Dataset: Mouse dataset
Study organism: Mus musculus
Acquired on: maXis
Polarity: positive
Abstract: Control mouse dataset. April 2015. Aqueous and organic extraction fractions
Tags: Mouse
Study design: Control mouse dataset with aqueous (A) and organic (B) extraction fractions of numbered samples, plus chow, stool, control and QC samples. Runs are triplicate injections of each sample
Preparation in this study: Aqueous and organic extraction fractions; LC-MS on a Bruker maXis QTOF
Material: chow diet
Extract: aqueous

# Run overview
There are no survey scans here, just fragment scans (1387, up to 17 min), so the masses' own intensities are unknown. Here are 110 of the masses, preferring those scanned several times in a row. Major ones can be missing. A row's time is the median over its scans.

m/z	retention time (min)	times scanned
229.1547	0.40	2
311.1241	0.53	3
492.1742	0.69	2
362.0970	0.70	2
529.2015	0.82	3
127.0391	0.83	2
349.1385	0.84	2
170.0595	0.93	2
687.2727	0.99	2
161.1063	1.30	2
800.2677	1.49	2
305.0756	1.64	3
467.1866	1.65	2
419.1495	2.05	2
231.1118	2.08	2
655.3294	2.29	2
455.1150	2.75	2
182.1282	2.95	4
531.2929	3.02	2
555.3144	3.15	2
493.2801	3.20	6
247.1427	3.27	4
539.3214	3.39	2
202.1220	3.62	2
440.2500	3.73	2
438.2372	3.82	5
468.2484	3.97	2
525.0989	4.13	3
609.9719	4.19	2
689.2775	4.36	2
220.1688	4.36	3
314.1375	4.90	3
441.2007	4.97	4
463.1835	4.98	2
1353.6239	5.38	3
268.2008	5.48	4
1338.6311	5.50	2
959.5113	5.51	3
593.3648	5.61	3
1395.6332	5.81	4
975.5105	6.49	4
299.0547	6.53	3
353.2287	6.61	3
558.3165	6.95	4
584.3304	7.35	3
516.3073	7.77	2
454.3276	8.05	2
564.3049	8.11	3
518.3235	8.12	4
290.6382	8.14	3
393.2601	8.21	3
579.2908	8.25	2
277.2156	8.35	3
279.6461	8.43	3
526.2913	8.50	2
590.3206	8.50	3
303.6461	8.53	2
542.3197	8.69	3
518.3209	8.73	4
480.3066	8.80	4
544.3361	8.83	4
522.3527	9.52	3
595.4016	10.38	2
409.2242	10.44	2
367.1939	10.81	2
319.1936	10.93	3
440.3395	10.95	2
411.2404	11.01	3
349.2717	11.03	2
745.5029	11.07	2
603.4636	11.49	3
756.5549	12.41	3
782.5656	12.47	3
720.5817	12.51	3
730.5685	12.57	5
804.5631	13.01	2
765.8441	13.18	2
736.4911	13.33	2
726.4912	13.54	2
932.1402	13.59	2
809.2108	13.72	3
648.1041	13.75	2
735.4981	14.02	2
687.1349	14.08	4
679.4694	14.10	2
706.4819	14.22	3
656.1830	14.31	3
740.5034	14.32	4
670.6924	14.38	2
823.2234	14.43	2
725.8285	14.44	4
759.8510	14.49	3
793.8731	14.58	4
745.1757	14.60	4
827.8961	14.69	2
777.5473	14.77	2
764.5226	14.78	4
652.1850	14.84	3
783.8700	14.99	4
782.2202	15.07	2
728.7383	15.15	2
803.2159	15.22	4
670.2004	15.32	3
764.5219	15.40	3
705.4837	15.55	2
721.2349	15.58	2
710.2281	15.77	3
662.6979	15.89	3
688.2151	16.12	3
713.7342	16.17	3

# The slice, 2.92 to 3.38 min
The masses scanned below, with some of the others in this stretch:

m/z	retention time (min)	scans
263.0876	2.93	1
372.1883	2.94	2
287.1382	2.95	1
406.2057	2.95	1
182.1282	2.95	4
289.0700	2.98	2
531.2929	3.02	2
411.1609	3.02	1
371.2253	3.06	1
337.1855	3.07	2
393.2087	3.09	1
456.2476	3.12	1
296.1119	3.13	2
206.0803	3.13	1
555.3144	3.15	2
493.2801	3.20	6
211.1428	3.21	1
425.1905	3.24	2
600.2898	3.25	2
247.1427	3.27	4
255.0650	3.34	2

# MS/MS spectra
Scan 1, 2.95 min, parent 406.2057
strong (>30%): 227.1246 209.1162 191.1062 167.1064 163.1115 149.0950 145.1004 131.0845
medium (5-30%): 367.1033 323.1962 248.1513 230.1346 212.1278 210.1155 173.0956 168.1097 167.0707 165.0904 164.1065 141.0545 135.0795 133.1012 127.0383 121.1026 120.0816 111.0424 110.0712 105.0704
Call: [M+NH4]+ of C18H28O9; a weak lead is 12:4+3O fatty acyl hexoside, O=C(O)CC1CCC(=O)C1CC=CCCOC1OC(CO)C(O)C(O)C1O or something close to it.
Structure candidates for C18H28O9 [M+NH4]+, most likely first: 12:4+3O fatty acyl hexoside, O=C(O)CC1CCC(=O)C1CC=CCCOC1OC(CO)C(O)C(O)C1O: 0.10; CC=CC(CC1C(=O)CCC1CC(=O)O)OC1OC(CO)C(O)C(O)C1O: 0.06; beta-Glucopyranosyl-11-hydroxyjasmonic acid, CC(C=CCC1C(=O)CCC1CC(=O)O)OC1OC(CO)C(O)C(O)C1O: 0.04; O=C(O)CC1CCC(=O)C1CC=CCCOC1C(CO)OC(O)C(O)C1O: 0.03; other: 0.77
Peak assignments: m/z 212.1278 C11H18NO3+; m/z 209.1162 C12H17O3+; m/z 191.1062 C12H15O2+; m/z 173.0956 C12H13O+; m/z 167.1064 C10H15O2+; m/z 167.0707 C9H11O3+; m/z 165.0904 C10H13O2+; m/z 164.1065 C10H14NO+; m/z 163.1115 C11H15O+; m/z 149.0950 C10H13O+; m/z 145.1004 C11H13+; m/z 141.0545 C7H9O3+; m/z 135.0795 C9H11O+; m/z 133.1012 C10H13+; m/z 131.0845 C10H11+; m/z 127.0383 C6H7O3+; m/z 105.0704 C8H9+

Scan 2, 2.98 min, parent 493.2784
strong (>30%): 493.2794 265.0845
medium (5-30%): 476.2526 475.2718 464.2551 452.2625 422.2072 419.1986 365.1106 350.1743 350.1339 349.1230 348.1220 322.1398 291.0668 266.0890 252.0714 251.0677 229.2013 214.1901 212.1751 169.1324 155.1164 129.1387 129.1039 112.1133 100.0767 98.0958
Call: C28H37N4O4+; most likely C28H36N4O4 as [M+H]+. No structure assigned.
Structure candidates for C28H36N4O4 [M+H]+, most likely first: O=C1CC2NCCCNCCCCN(CCCN1)C(=O)C=Cc1ccc(O)c(c1)Oc1ccc2cc1: 0.18; O=C1C2c3cc(ccc3OC2c2ccc(O)cc2)C2CC(O)=NCCCN1CCCCNCCCN2: 0.14; O=C1CC2NCCCNCCCCN(CCCN1)C(=O)C1c3c(cccc32)OC1c1ccc(O)cc1: 0.05; other: 0.63
Peak assignments: m/z 493.2794 C28H37N4O4+ (precursor); m/z 476.2526 C28H34N3O4+ (NH3 lost); m/z 475.2718 C28H35N4O3+ (H2O lost); m/z 464.2551 C27H34N3O4+ (CH3N lost); m/z 422.2072 C24H28N3O4+ (C4H9N lost); m/z 350.1743 C22H24NO3+; m/z 348.1220 C21H18NO4+; m/z 322.1398 C18H18N4O2+•; m/z 265.0845 C17H13O3+; m/z 251.0677 C14H9N3O2+•; m/z 229.2013 C11H25N4O+; m/z 214.1901 C11H24N3O+; m/z 212.1751 C11H22N3O+; m/z 169.1324 C9H17N2O+; m/z 129.1387 C7H17N2+; m/z 98.0958 C6H12N+

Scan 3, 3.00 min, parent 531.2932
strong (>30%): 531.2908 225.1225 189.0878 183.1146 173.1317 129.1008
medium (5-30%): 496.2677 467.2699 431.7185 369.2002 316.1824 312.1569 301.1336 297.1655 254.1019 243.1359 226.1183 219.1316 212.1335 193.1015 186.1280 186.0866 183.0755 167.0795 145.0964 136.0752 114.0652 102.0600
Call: Fragments with one fitting formula: 173.1317 C13H17+, 145.0964 C6H13N2O2+, 114.0652 C4H8N3O+. Formula: undetermined. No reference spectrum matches.

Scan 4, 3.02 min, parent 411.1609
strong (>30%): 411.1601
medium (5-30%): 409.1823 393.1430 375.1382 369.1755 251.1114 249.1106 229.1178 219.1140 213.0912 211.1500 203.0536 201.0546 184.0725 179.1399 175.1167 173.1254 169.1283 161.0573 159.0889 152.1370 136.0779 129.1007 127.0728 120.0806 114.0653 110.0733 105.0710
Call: Elutes with scan 1, and together they fit one molecule, C18H28O9, as [M+NH4]+ there and [M+Na]+ here. Without that clue: Mass differences fit 2 H2O to 375.1382. Fragments with one fitting formula: 120.0806 C8H10N+, 114.0653 C4H8N3O+. Often a marker: 120.0806 (phenylalanine immonium); isomers are possible. Formula: undetermined. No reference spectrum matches.

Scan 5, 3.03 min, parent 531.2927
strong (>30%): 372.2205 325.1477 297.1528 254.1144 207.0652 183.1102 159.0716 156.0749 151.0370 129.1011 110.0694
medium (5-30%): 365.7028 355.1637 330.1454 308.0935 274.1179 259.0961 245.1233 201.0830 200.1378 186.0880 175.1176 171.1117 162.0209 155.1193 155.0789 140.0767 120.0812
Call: Fragments with one fitting formula: 120.0812 C8H10N+. Often a marker: 120.0812 (phenylalanine immonium); isomers are possible. Formula: undetermined. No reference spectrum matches.

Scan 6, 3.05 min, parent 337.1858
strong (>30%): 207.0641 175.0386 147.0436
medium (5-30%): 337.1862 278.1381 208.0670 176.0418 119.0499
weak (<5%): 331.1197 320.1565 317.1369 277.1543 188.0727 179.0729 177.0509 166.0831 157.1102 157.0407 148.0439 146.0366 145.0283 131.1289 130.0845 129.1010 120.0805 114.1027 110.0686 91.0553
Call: [M+H]+ of C16H24N4O4; best candidate, uncertain: Sinapoylagmatine, COc1cc(C=CC(=O)NCCCCN=C(N)N)cc(OC)c1O. Likely class: Cinnamic acids and derivatives.
Structure candidates for C16H24N4O4 [M+H]+, most likely first: Sinapoylagmatine, COc1cc(C=CC(=O)NCCCCN=C(N)N)cc(OC)c1O: 0.64; other: 0.36
Peak assignments: m/z 337.1862 C16H25N4O4+ (precursor); m/z 278.1381 C15H20NO4+ (CH5N3 lost); m/z 207.0641 C11H11O4+; m/z 175.0386 C10H7O3+; m/z 147.0436 C9H7O2+

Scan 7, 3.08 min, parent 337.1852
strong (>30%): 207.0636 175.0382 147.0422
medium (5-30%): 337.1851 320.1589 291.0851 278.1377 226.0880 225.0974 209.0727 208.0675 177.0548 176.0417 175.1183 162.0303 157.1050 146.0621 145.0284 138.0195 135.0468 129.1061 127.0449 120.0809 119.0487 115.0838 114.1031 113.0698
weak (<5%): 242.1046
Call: [M+H]+ of C16H24N4O4; best candidate, uncertain: Sinapoylagmatine, COc1cc(C=CC(=O)NCCCCN=C(N)N)cc(OC)c1O.
Structure candidates for C16H24N4O4 [M+H]+, most likely first: Sinapoylagmatine, COc1cc(C=CC(=O)NCCCCN=C(N)N)cc(OC)c1O: 0.61; other: 0.39
Peak assignments: m/z 337.1851 C16H25N4O4+ (precursor); m/z 320.1589 C16H22N3O4+ (NH3 lost); m/z 278.1377 C15H20NO4+ (CH5N3 lost); m/z 225.0974 C9H13N4O3+; m/z 177.0548 C10H9O3+; m/z 175.1183 C6H15N4O2+; m/z 175.0382 C10H7O3+; m/z 162.0303 C7H4N3O2+; m/z 147.0422 C7H5N3O+•; m/z 145.0284 C9H5O2+; m/z 120.0809 C8H10N+; m/z 119.0487 C8H7O+; m/z 114.1031 C5H12N3+; m/z 113.0698 C5H9N2O+

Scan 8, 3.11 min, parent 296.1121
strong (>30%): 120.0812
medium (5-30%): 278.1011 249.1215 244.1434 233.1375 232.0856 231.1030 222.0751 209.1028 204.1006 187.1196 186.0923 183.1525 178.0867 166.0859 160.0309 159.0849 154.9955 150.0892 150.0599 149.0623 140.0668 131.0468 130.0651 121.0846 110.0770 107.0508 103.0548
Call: C14H18NO6+; most likely C14H17NO6 as [M+H]+. No structure assigned.
Peak assignments: m/z 278.1011 C14H16NO5+ (H2O lost); m/z 222.0751 C11H12NO4+ (C3H6O2 lost); m/z 204.1006 C12H14NO2+ (C2H4O4 lost); m/z 178.0867 C10H12NO2+; m/z 166.0859 C9H12NO2+; m/z 130.0651 C9H8N+; m/z 120.0812 C8H10N+; m/z 103.0548 C8H7+

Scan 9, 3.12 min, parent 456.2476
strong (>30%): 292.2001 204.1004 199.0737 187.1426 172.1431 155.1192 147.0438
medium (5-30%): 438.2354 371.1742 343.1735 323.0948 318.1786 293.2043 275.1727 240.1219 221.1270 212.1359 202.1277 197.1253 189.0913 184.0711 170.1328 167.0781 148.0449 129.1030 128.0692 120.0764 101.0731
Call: Best ion formula, uncertain: C25H34N3O5+.
Peak assignments: m/z 438.2354 C25H32N3O4+ (H2O lost); m/z 371.1742 C24H23N2O2+; m/z 318.1786 C17H24N3O3+; m/z 292.2001 C16H26N3O2+; m/z 240.1219 C12H18NO4+; m/z 221.1270 C12H17N2O2+; m/z 204.1004 C12H14NO2+; m/z 189.0913 C12H13O2+; m/z 187.1426 C9H19N2O2+; m/z 184.0711 C7H10N3O3+; m/z 172.1431 C8H18N3O+; m/z 147.0438 C9H7O2+; m/z 120.0764 C3H10N3O2+

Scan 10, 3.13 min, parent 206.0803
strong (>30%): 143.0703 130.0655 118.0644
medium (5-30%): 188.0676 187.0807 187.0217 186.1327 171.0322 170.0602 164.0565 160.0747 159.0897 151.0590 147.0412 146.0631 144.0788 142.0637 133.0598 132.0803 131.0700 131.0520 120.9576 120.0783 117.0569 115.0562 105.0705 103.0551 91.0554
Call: [M+H]+ of C11H11NO3. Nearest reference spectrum Indolelactic acid, O=C(O)C(O)Cc1c[nH]c2ccccc12; the fit is partial, so an isomer is as likely.
Peak assignments: m/z 170.0602 C11H8NO+ (2 H2O lost); m/z 160.0747 C10H10NO+ (CH2O2 lost); m/z 132.0803 C9H10N+ (C2H2O3 lost); m/z 130.0655 C9H8N+ (C2H4O3 lost); m/z 118.0644 C8H8N+ (C3H4O3 lost); m/z 117.0569 C8H7N+•; m/z 105.0705 C8H9+

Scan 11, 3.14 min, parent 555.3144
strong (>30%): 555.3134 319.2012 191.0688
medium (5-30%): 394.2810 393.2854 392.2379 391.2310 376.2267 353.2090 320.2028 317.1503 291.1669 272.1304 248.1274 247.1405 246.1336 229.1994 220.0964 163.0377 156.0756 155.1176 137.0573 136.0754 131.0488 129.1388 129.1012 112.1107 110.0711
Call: C30H43N4O6+; most likely C30H42N4O6 as [M+H]+. No structure assigned. This scan alone may not settle the call.
Peak assignments: m/z 555.3134 C30H43N4O6+ (precursor); m/z 394.2810 C22H38N2O4+•; m/z 393.2854 C21H37N4O3+; m/z 392.2379 C29H30N+; m/z 391.2310 C20H31N4O4+; m/z 376.2267 C25H30NO2+; m/z 353.2090 C23H29O3+; m/z 319.2012 C18H27N2O3+; m/z 317.1503 C17H21N2O4+; m/z 272.1304 C19H16N2+•; m/z 248.1274 C14H18NO3+; m/z 246.1336 C11H20NO5+; m/z 220.0964 C12H14NO3+; m/z 191.0688 C11H11O3+; m/z 163.0377 C9H7O3+; m/z 156.0756 C6H10N3O2+; m/z 155.1176 C8H15N2O+; m/z 137.0573 C6H7N3O+•; m/z 136.0754 C8H10NO+; m/z 131.0488 C9H7O+; m/z 129.1388 C7H17N2+; m/z 129.1012 C6H13N2O+; m/z 110.0711 C5H8N3+

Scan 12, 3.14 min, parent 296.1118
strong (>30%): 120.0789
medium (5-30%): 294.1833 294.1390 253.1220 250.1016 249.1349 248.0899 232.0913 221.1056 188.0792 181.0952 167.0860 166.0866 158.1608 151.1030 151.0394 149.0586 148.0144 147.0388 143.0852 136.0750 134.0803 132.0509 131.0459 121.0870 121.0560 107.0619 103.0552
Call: Best ion formula, uncertain: C14H18NO6+.

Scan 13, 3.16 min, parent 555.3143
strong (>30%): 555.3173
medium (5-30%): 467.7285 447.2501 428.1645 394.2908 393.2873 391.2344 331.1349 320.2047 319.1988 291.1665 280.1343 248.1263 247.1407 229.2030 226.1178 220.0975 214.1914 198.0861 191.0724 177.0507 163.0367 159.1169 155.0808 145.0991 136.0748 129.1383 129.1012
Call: C30H43N4O6+; most likely C30H42N4O6 as [M+H]+. No structure assigned. This scan alone may not settle the call.
Peak assignments: m/z 555.3173 C30H43N4O6+ (precursor); m/z 291.1665 C11H23N4O5+; m/z 226.1178 C10H16N3O3+; m/z 220.0975 C12H14NO3+; m/z 214.1914 C11H24N3O+; m/z 198.0861 C8H12N3O3+; m/z 191.0724 C14H9N+•; m/z 177.0507 C5H9N2O5+; m/z 163.0367 C7H5N3O2+•; m/z 159.1169 C12H15+; m/z 155.0808 C7H11N2O2+; m/z 136.0748 C8H10NO+; m/z 129.1383 C7H17N2+; m/z 129.1012 C6H13N2O+

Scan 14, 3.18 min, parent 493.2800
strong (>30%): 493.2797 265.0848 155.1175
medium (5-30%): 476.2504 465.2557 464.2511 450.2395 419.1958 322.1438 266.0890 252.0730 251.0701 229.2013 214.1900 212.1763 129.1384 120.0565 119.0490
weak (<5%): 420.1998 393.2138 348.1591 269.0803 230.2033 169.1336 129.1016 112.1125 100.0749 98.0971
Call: [M+H]+ of C28H36N4O4; a weak lead is O=C1C2c3cc(ccc3OC2c2ccc(O)cc2)C2CC(O)=NCCCN1CCCCNCCCN2 or something close to it.
Structure candidates for C28H36N4O4 [M+H]+, most likely first: O=C1C2c3cc(ccc3OC2c2ccc(O)cc2)C2CC(O)=NCCCN1CCCCNCCCN2: 0.35; O=C1CC2NCCCNCCCCN(CCCN1)C(=O)C=Cc1ccc(O)c(c1)Oc1ccc2cc1: 0.12; O=C1CC2NCCCNCCCCN(CCCN1)C(=O)C1c3c(cccc32)OC1c1ccc(O)cc1: 0.11; O=C1CC2NCCCCNCCCN(CCCN1)C(=O)C1c3cc2ccc3OC1c1ccc(O)cc1: 0.06; other: 0.36
Peak assignments: m/z 493.2797 C28H37N4O4+ (precursor); m/z 476.2504 C28H34N3O4+ (NH3 lost); m/z 464.2511 C27H34N3O4+ (CH3N lost); m/z 450.2395 C26H32N3O4+ (C2H5N lost); m/z 419.1958 C25H27N2O4+ (C3H10N2 lost); m/z 348.1591 C22H22NO3+; m/z 322.1438 C20H20NO3+; m/z 265.0848 C17H13O3+; m/z 251.0701 C16H11O3+; m/z 229.2013 C11H25N4O+; m/z 214.1900 C11H24N3O+; m/z 169.1336 C9H17N2O+; m/z 155.1175 C8H15N2O+; m/z 129.1384 C7H17N2+; m/z 129.1016 C6H13N2O+; m/z 119.0490 C8H7O+; m/z 112.1125 C7H14N+; m/z 100.0749 C5H10NO+; m/z 98.0971 C6H12N+

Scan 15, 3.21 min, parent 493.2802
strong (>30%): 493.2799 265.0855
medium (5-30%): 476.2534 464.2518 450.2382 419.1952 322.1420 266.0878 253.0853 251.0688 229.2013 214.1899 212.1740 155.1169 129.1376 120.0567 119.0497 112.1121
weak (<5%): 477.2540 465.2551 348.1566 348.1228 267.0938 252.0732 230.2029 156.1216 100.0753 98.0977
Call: [M+H]+ of C28H36N4O4; a weak lead is O=C1C2c3cc(ccc3OC2c2ccc(O)cc2)C2CC(O)=NCCCN1CCCCNCCCN2 or something close to it.
Structure candidates for C28H36N4O4 [M+H]+, most likely first: O=C1C2c3cc(ccc3OC2c2ccc(O)cc2)C2CC(O)=NCCCN1CCCCNCCCN2: 0.35; O=C1CC2NCCCNCCCCN(CCCN1)C(=O)C=Cc1ccc(O)c(c1)Oc1ccc2cc1: 0.12; O=C1CC2NCCCNCCCCN(CCCN1)C(=O)C1c3c(cccc32)OC1c1ccc(O)cc1: 0.11; O=C1CC2NCCCCNCCCN(CCCN1)C(=O)C1c3cc2ccc3OC1c1ccc(O)cc1: 0.06; other: 0.36
Peak assignments: m/z 493.2799 C28H37N4O4+ (precursor); m/z 476.2534 C28H34N3O4+ (NH3 lost); m/z 464.2518 C27H34N3O4+ (CH3N lost); m/z 450.2382 C26H32N3O4+ (C2H5N lost); m/z 419.1952 C25H27N2O4+ (C3H10N2 lost); m/z 322.1420 C20H20NO3+; m/z 265.0855 C17H13O3+; m/z 253.0853 C16H13O3+; m/z 251.0688 C16H11O3+; m/z 229.2013 C11H25N4O+; m/z 214.1899 C11H24N3O+; m/z 212.1740 C11H22N3O+; m/z 155.1169 C8H15N2O+; m/z 129.1376 C7H17N2+; m/z 119.0497 C8H7O+; m/z 112.1121 C7H14N+

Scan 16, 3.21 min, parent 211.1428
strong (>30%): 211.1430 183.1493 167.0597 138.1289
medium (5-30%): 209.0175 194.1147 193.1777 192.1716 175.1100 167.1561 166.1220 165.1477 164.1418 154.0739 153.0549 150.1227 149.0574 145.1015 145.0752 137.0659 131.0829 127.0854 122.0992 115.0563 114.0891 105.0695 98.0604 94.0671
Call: Best ion formula, uncertain: C11H19N2O2+.

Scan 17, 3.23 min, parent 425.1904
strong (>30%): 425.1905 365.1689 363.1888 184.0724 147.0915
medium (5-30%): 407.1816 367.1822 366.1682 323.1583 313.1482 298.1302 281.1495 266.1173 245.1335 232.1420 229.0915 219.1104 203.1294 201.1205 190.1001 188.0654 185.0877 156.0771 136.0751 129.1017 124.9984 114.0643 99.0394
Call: Mass differences fit H2O to 407.1816, C2H4O2 to 365.1689. Candidate ion formulas, none certain: C19H26N6NaO4+, score 0.59. Top candidate: [M+Na]+ of C19H26N6O4. Assuming C19H26N6NaO4+: peaks explained: 407.1816 C19H24N6NaO3+, 367.1822 C17H24N6NaO2+, 363.1888 C18H24N6NaO+, 323.1583 C15H20N6NaO+, 245.1335 C6H18N6NaO3+, 232.1420 C11H19N3NaO+, 219.1104 C10H16N2NaO2+, 203.1294 C11H15N4+, 201.1205 C7H18N2NaO3+, 188.0654 C6H10N3O4+, 147.0915 C9H11N2+, 136.0751 C8H10NO+, 129.1017 C6H13N2O+, 124.9984 C4HN2O3+. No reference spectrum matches.

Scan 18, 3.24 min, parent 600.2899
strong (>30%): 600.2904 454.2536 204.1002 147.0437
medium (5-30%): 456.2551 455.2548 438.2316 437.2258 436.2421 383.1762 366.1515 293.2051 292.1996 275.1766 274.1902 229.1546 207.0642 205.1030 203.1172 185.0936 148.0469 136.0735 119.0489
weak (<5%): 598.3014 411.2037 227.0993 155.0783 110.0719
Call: C31H42N3O9+; most likely C31H41N3O9 as [M+H]+. No structure assigned.
Peak assignments: m/z 600.2904 C31H42N3O9+ (precursor); m/z 454.2536 C22H36N3O7+; m/z 438.2316 C29H30N2O2+•; m/z 437.2258 C22H33N2O7+; m/z 436.2421 C22H34N3O6+; m/z 366.1515 C13H24N3O9+; m/z 292.1996 C16H26N3O2+; m/z 274.1902 C16H24N3O+; m/z 229.1546 C11H21N2O3+; m/z 207.0642 C11H11O4+; m/z 204.1002 C12H14NO2+; m/z 203.1172 C12H15N2O+; m/z 147.0437 C9H7O2+; m/z 119.0489 C8H7O+; m/z 110.0719 C5H8N3+

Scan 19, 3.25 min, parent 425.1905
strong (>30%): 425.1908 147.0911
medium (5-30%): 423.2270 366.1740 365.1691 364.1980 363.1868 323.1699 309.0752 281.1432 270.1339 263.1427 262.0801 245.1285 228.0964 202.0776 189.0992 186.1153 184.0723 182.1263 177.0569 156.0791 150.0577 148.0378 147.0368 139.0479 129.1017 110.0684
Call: Mass differences fit C2H4O2 to 365.1691, C6H12O6 to 245.1285. Fragments with one fitting formula: 147.0911 C9H11N2+. Formula: undetermined. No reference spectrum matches.

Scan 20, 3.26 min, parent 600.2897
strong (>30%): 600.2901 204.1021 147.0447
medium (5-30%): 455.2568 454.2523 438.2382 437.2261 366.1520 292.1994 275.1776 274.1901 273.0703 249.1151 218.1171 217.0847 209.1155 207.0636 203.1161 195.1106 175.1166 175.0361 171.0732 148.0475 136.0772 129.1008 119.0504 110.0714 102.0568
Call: C31H42N3O9+; most likely C31H41N3O9 as [M+H]+. No structure assigned.
Peak assignments: m/z 600.2901 C31H42N3O9+ (precursor); m/z 454.2523 C22H36N3O7+; m/z 438.2382 C25H32N3O4+; m/z 437.2261 C22H33N2O7+; m/z 275.1776 C21H23+; m/z 274.1901 C16H24N3O+; m/z 218.1171 C13H16NO2+; m/z 217.0847 C13H13O3+; m/z 204.1021 C12H14NO2+; m/z 147.0447 C9H7O2+; m/z 110.0714 C5H8N3+

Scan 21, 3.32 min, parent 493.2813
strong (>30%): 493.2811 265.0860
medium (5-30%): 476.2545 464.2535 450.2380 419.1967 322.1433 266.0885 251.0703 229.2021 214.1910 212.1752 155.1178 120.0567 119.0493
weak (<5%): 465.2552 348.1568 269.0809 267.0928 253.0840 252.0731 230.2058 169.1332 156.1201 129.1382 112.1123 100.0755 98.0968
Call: [M+H]+ of C28H36N4O4; a weak lead is O=C1C2c3cc(ccc3OC2c2ccc(O)cc2)C2CC(O)=NCCCN1CCCCNCCCN2 or something close to it.
Structure candidates for C28H36N4O4 [M+H]+, most likely first: O=C1C2c3cc(ccc3OC2c2ccc(O)cc2)C2CC(O)=NCCCN1CCCCNCCCN2: 0.35; O=C1CC2NCCCNCCCCN(CCCN1)C(=O)C=Cc1ccc(O)c(c1)Oc1ccc2cc1: 0.12; O=C1CC2NCCCNCCCCN(CCCN1)C(=O)C1c3c(cccc32)OC1c1ccc(O)cc1: 0.11; O=C1CC2NCCCCNCCCN(CCCN1)C(=O)C1c3cc2ccc3OC1c1ccc(O)cc1: 0.06; other: 0.36
Peak assignments: m/z 493.2811 C28H37N4O4+ (precursor); m/z 476.2545 C28H34N3O4+ (NH3 lost); m/z 464.2535 C27H34N3O4+ (CH3N lost); m/z 450.2380 C26H32N3O4+ (C2H5N lost); m/z 419.1967 C25H27N2O4+ (C3H10N2 lost); m/z 322.1433 C20H20NO3+; m/z 265.0860 C17H13O3+; m/z 251.0703 C16H11O3+; m/z 229.2021 C11H25N4O+; m/z 214.1910 C11H24N3O+; m/z 212.1752 C11H22N3O+; m/z 169.1332 C9H17N2O+; m/z 155.1178 C8H15N2O+; m/z 129.1382 C7H17N2+; m/z 119.0493 C8H7O+; m/z 112.1123 C7H14N+; m/z 100.0755 C5H10NO+; m/z 98.0968 C6H12N+

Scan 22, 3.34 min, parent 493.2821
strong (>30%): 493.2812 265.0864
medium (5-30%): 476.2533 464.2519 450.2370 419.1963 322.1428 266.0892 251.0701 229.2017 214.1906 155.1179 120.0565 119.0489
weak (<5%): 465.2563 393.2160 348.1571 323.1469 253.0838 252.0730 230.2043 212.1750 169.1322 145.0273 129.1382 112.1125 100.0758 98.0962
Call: [M+H]+ of C28H36N4O4; a weak lead is O=C1C2c3cc(ccc3OC2c2ccc(O)cc2)C2CC(O)=NCCCN1CCCCNCCCN2 or something close to it.
Structure candidates for C28H36N4O4 [M+H]+, most likely first: O=C1C2c3cc(ccc3OC2c2ccc(O)cc2)C2CC(O)=NCCCN1CCCCNCCCN2: 0.35; O=C1CC2NCCCNCCCCN(CCCN1)C(=O)C=Cc1ccc(O)c(c1)Oc1ccc2cc1: 0.12; O=C1CC2NCCCNCCCCN(CCCN1)C(=O)C1c3c(cccc32)OC1c1ccc(O)cc1: 0.11; O=C1CC2NCCCCNCCCN(CCCN1)C(=O)C1c3cc2ccc3OC1c1ccc(O)cc1: 0.06; other: 0.36
Peak assignments: m/z 493.2812 C28H37N4O4+ (precursor); m/z 476.2533 C28H34N3O4+ (NH3 lost); m/z 464.2519 C27H34N3O4+ (CH3N lost); m/z 450.2370 C26H32N3O4+ (C2H5N lost); m/z 419.1963 C25H27N2O4+ (C3H10N2 lost); m/z 322.1428 C20H20NO3+; m/z 265.0864 C17H13O3+; m/z 251.0701 C16H11O3+; m/z 229.2017 C11H25N4O+; m/z 214.1906 C11H24N3O+; m/z 212.1750 C11H22N3O+; m/z 155.1179 C8H15N2O+; m/z 129.1382 C7H17N2+; m/z 119.0489 C8H7O+; m/z 112.1125 C7H14N+; m/z 98.0962 C6H12N+

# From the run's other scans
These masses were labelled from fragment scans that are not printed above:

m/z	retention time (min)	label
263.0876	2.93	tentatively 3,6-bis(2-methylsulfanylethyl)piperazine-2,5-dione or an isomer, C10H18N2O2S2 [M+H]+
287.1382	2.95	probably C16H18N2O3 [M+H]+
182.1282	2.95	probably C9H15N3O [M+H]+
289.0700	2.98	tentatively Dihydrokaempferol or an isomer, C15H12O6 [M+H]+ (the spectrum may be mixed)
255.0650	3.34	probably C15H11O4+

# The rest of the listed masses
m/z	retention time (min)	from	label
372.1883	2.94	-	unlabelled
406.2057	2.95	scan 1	tentatively 12:4+3O fatty acyl hexoside or an isomer, C18H28O9 [M+NH4]+
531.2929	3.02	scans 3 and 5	unlabelled
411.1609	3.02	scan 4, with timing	probably [M+Na]+ of the molecule that gives 406.2057 (tentatively 12:4+3O fatty acyl hexoside or an isomer)
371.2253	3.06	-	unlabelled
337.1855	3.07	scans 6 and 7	tentatively Sinapoylagmatine, C16H24N4O4 [M+H]+
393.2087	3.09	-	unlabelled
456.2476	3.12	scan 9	tentatively C25H34N3O5+
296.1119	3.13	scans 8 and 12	probably C14H17NO6 [M+H]+
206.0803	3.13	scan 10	tentatively Indolelactic acid or an isomer, C11H11NO3 [M+H]+
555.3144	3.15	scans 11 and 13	probably C30H42N4O6 [M+H]+
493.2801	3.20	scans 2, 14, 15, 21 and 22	tentatively O=C1C2c3cc(ccc3OC2c2ccc(O)cc2)C2CC(O)=NCCCN1CCCCNCCCN2 or an isomer, C28H36N4O4 [M+H]+
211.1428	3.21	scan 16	tentatively C11H19N2O2+
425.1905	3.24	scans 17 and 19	unlabelled
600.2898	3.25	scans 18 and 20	probably C31H41N3O9 [M+H]+
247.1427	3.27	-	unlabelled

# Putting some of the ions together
- At 2.95 min, 2 masses probably come from one molecule, tentatively 12:4+3O fatty acyl hexoside or an isomer (C18H28O9): 406.2057 [M+NH4]+ and 411.1609 [M+Na]+.